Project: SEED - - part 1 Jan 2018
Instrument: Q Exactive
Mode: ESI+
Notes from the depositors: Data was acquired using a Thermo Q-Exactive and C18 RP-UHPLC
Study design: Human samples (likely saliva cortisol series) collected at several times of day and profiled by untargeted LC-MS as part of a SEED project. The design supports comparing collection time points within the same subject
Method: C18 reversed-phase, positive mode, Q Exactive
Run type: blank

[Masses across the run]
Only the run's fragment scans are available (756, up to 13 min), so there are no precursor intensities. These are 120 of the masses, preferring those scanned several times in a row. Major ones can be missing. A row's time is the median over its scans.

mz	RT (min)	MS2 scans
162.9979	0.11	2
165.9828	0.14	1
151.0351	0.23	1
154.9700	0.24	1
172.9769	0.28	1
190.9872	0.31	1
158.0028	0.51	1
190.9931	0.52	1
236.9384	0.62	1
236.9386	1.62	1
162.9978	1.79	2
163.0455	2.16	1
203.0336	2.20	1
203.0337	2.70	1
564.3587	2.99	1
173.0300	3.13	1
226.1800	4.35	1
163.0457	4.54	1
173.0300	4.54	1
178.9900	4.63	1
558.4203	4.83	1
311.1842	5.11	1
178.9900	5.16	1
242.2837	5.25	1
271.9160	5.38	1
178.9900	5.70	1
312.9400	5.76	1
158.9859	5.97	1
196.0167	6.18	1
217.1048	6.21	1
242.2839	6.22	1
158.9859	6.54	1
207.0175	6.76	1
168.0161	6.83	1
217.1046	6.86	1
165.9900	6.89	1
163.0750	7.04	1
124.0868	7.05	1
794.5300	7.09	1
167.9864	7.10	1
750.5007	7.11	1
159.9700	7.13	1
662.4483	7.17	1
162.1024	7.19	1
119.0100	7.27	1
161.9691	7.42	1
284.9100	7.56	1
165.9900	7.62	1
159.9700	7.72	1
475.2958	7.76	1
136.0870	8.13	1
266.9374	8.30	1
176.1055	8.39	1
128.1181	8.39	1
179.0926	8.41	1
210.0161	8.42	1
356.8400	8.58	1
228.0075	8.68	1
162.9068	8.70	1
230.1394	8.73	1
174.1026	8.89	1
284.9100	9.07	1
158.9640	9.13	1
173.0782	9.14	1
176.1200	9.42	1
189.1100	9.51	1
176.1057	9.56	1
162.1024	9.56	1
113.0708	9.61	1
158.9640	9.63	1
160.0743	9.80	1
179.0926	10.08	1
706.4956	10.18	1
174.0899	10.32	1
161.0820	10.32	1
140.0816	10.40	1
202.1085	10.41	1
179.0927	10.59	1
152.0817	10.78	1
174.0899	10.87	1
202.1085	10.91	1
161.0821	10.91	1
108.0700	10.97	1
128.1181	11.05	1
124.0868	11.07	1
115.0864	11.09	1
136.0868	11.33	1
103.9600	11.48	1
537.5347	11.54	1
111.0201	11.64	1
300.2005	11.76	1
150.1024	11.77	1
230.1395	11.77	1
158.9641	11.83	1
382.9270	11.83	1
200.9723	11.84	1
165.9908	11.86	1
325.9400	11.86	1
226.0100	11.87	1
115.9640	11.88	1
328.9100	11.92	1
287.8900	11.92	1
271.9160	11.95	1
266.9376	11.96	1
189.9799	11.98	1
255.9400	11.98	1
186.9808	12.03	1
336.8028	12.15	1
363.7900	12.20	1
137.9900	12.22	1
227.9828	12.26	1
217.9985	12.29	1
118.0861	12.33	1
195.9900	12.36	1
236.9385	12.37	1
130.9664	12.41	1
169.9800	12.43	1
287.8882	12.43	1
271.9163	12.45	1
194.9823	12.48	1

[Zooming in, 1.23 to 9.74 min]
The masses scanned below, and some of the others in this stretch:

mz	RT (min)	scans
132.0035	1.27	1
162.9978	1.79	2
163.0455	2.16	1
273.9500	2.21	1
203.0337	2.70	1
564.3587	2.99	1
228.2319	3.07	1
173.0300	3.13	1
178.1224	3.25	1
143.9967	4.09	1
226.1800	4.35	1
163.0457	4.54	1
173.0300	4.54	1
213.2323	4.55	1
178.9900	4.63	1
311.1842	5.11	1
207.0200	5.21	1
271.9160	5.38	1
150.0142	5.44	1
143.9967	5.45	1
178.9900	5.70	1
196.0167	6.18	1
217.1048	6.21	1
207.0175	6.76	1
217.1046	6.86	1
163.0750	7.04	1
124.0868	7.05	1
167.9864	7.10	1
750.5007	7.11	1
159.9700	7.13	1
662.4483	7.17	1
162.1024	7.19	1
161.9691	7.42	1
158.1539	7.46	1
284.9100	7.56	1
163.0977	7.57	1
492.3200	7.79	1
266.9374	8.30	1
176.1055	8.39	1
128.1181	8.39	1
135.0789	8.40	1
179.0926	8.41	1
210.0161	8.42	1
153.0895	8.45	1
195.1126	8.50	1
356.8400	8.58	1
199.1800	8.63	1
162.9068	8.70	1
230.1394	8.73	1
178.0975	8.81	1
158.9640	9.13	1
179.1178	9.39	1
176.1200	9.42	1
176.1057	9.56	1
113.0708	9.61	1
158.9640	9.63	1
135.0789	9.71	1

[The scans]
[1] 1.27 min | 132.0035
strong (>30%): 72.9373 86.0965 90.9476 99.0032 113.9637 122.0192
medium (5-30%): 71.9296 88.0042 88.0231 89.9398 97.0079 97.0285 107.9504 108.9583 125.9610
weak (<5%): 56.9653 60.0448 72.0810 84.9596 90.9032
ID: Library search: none. No formula scored well.

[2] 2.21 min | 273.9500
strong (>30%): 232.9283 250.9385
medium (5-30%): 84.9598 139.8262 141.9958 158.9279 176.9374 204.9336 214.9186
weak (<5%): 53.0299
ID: Reads as inorganic or metal-containing ion.

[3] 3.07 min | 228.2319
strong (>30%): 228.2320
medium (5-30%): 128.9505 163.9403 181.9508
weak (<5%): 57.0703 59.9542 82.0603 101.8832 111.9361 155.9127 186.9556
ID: Reads as inorganic or metal-containing ion.

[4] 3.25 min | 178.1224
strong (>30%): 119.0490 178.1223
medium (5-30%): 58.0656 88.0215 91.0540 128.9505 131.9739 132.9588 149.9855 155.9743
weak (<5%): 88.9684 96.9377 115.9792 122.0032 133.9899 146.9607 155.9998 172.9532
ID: Composition C11H16NO+; not identified further.

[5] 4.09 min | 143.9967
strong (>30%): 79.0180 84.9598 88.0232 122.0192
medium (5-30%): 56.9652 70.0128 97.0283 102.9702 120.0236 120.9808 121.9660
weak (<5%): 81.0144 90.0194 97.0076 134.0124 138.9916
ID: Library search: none. No formula scored well.

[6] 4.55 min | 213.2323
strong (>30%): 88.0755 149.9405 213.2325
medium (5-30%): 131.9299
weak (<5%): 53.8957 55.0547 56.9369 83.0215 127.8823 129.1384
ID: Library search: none. No formula scored well.

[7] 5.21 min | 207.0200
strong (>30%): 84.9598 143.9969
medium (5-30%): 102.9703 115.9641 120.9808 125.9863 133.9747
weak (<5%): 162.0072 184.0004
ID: Reads as inorganic or metal-containing ion.

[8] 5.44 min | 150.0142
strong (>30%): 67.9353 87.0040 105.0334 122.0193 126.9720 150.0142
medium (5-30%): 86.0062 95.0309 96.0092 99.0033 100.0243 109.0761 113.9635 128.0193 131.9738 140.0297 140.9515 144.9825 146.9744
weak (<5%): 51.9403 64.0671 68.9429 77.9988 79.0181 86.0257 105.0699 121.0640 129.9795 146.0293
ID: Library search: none. No formula scored well. Mass differences fit CO to 122.0193.

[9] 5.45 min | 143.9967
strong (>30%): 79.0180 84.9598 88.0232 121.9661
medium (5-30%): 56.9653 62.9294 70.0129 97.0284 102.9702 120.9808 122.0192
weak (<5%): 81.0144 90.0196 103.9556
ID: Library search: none. No formula scored well.

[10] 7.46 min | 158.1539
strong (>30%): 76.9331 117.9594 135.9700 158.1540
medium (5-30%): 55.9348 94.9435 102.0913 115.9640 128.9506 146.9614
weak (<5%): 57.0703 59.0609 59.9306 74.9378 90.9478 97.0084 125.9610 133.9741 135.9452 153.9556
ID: Tentative composition C9H20NO+. Some main peaks are unassigned, so the spectrum may be mixed.

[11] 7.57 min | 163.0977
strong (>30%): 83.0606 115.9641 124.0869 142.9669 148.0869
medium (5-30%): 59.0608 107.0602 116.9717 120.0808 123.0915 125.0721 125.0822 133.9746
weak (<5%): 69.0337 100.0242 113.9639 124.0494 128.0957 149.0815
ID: Tentative composition C8H11N4+.
Peak formulas, by exact mass: 59.0608 = C2H7N2+; 83.0606 = C4H7N2+ (loss of C4H4N2); 107.0602 = C6H7N2+ (loss of C2H4N2); 123.0915 = C7H11N2+ (loss of CN2); 124.0869 = C6H10N3+ (loss of C2HN); 125.0822 = C5H9N4+ (loss of C3H2)

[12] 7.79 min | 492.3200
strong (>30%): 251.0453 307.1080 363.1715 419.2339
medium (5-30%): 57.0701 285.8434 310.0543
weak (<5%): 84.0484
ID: [M+NH4]+ of C28H43O4P; best candidate, uncertain: bis(2,4-ditert-butylphenyl) hydrogen phosphate, CC(C)(C)c1ccc(OP(=O)(O)Oc2ccc(C(C)(C)C)cc2C(C)(C)C)c(C(C)(C)C)c1. Likely class: Organic phosphoric acids and derivatives.
Peak formulas, by exact mass: 57.0701 = C4H9+; 307.1080 = C16H20O4P+; 363.1715 = C20H28O4P+; 419.2339 = C24H36O4P+ (loss of C4H11N)
Structure candidates for C28H43O4P [M+NH4]+, most likely first: bis(2,4-ditert-butylphenyl) hydrogen phosphate, CC(C)(C)c1ccc(OP(=O)(O)Oc2ccc(C(C)(C)C)cc2C(C)(C)C)c(C(C)(C)C)c1, p=0.63; bis(2,6-ditert-butylphenyl) hydrogen phosphate, CC(C)(C)c1cccc(C(C)(C)C)c1OP(=O)(O)Oc1c(C(C)(C)C)cccc1C(C)(C)C, p=0.04; bis(3,5-ditert-butylphenyl) hydrogen phosphate, CC(C)(C)c1cc(OP(=O)(O)Oc2cc(C(C)(C)C)cc(C(C)(C)C)c2)cc(C(C)(C)C)c1, p=0.03; none of these, p=0.30

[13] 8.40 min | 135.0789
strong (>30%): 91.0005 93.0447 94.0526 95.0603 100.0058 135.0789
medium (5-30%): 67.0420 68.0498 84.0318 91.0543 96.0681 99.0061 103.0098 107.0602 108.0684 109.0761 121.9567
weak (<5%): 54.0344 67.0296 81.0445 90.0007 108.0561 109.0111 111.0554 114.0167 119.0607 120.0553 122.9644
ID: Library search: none. No formula scored well. Mass differences fit HCN to 108.0684.

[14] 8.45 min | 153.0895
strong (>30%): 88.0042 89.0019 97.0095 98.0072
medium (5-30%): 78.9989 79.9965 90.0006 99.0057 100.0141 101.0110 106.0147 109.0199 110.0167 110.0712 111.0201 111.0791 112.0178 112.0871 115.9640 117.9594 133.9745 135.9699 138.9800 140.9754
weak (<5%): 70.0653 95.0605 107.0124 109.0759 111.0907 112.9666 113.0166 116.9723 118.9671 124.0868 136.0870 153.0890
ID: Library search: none. No formula scored well. Mass differences fit C2H2O to 111.0791.

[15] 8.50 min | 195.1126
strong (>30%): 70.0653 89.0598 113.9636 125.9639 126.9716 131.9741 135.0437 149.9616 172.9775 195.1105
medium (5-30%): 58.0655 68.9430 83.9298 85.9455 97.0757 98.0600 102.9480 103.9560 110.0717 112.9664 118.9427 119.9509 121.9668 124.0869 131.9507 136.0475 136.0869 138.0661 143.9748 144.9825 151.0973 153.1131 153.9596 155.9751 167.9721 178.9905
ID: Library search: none. No formula scored well.

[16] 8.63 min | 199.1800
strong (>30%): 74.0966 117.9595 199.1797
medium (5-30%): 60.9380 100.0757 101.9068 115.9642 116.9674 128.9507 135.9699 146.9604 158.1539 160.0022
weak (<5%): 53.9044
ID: Ion C11H23N2O+, likely [M+H]+ of C11H22N2O; structure open. This scan alone may not settle the call.
Peak formulas, by exact mass: 74.0966 = C4H12N+; 100.0757 = C5H10NO+ (loss of C6H13N); 158.1539 = C9H20NO+ (loss of C2H3N); 199.1797 = C11H23N2O+ precursor
Structure candidates for C11H22N2O [M+H]+, most likely first: 3-cyclohexyl-1,1-diethylurea, CCN(CC)C(=O)NC1CCCCC1, p=0.35; none of these, p=0.65

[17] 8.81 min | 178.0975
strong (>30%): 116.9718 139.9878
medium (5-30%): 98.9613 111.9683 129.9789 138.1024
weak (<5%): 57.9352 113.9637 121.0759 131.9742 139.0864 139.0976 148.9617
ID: Composition C9H12N3O+; not identified further. This scan alone may not settle the call. Some main peaks are unassigned, so the spectrum may be mixed.

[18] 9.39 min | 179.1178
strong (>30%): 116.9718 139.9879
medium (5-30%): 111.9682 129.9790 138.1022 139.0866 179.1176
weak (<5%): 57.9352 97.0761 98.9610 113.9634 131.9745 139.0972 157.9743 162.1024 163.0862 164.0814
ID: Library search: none. No formula scored well.

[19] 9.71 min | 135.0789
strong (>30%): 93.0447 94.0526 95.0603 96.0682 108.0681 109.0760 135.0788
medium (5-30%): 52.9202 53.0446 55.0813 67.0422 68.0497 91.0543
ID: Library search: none. No formula scored well. Mass differences fit HCN to 108.0681.

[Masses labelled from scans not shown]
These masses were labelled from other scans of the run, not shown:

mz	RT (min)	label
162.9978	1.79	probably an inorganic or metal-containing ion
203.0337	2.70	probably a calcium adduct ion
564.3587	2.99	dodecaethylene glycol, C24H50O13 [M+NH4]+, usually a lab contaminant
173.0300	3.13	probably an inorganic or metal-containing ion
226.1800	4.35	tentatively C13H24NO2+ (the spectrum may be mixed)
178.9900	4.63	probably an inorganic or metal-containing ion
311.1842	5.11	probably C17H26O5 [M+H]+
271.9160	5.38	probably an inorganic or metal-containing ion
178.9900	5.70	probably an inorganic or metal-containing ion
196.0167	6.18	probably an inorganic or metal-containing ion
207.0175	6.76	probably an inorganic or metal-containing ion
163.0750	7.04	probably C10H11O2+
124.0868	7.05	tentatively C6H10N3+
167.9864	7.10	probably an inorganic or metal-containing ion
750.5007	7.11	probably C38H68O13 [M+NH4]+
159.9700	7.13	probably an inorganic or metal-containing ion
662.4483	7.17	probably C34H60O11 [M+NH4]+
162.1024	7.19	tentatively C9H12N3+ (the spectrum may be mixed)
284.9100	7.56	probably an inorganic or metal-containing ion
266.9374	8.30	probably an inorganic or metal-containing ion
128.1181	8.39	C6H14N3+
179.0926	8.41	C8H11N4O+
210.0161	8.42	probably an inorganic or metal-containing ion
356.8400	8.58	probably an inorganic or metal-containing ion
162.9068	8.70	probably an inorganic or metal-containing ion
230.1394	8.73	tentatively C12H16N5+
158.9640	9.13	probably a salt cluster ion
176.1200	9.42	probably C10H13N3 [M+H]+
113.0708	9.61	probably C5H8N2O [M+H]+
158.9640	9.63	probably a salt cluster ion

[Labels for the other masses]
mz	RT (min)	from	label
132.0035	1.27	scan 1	unknown
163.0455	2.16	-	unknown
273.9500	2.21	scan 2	probably an inorganic or metal-containing ion
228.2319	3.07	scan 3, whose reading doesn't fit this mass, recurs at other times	unknown (perhaps background, or a peak's tail)
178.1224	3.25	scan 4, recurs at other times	probably C11H16NO+ (perhaps background, or a peak's tail)
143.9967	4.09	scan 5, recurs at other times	unknown (perhaps background, or a peak's tail)
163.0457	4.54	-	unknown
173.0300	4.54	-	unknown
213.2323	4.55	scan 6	unknown
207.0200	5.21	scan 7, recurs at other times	probably an inorganic or metal-containing ion (perhaps background, or a peak's tail)
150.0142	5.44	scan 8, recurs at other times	unknown (perhaps background, or a peak's tail)
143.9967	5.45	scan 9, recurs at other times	unknown (perhaps background, or a peak's tail)
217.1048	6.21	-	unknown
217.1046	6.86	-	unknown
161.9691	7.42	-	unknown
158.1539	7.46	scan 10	tentatively C9H20NO+ (the spectrum may be mixed)
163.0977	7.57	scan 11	tentatively C8H11N4+
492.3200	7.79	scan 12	tentatively bis(2,4-ditert-butylphenyl) hydrogen phosphate, C28H43O4P [M+NH4]+, usually a lab contaminant
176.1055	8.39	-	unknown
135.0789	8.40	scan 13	unknown
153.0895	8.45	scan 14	unknown
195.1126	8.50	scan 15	unknown
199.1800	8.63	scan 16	probably C11H22N2O [M+H]+
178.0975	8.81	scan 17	probably C9H12N3O+ (the spectrum may be mixed)
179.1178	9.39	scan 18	unknown
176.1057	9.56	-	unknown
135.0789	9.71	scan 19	unknown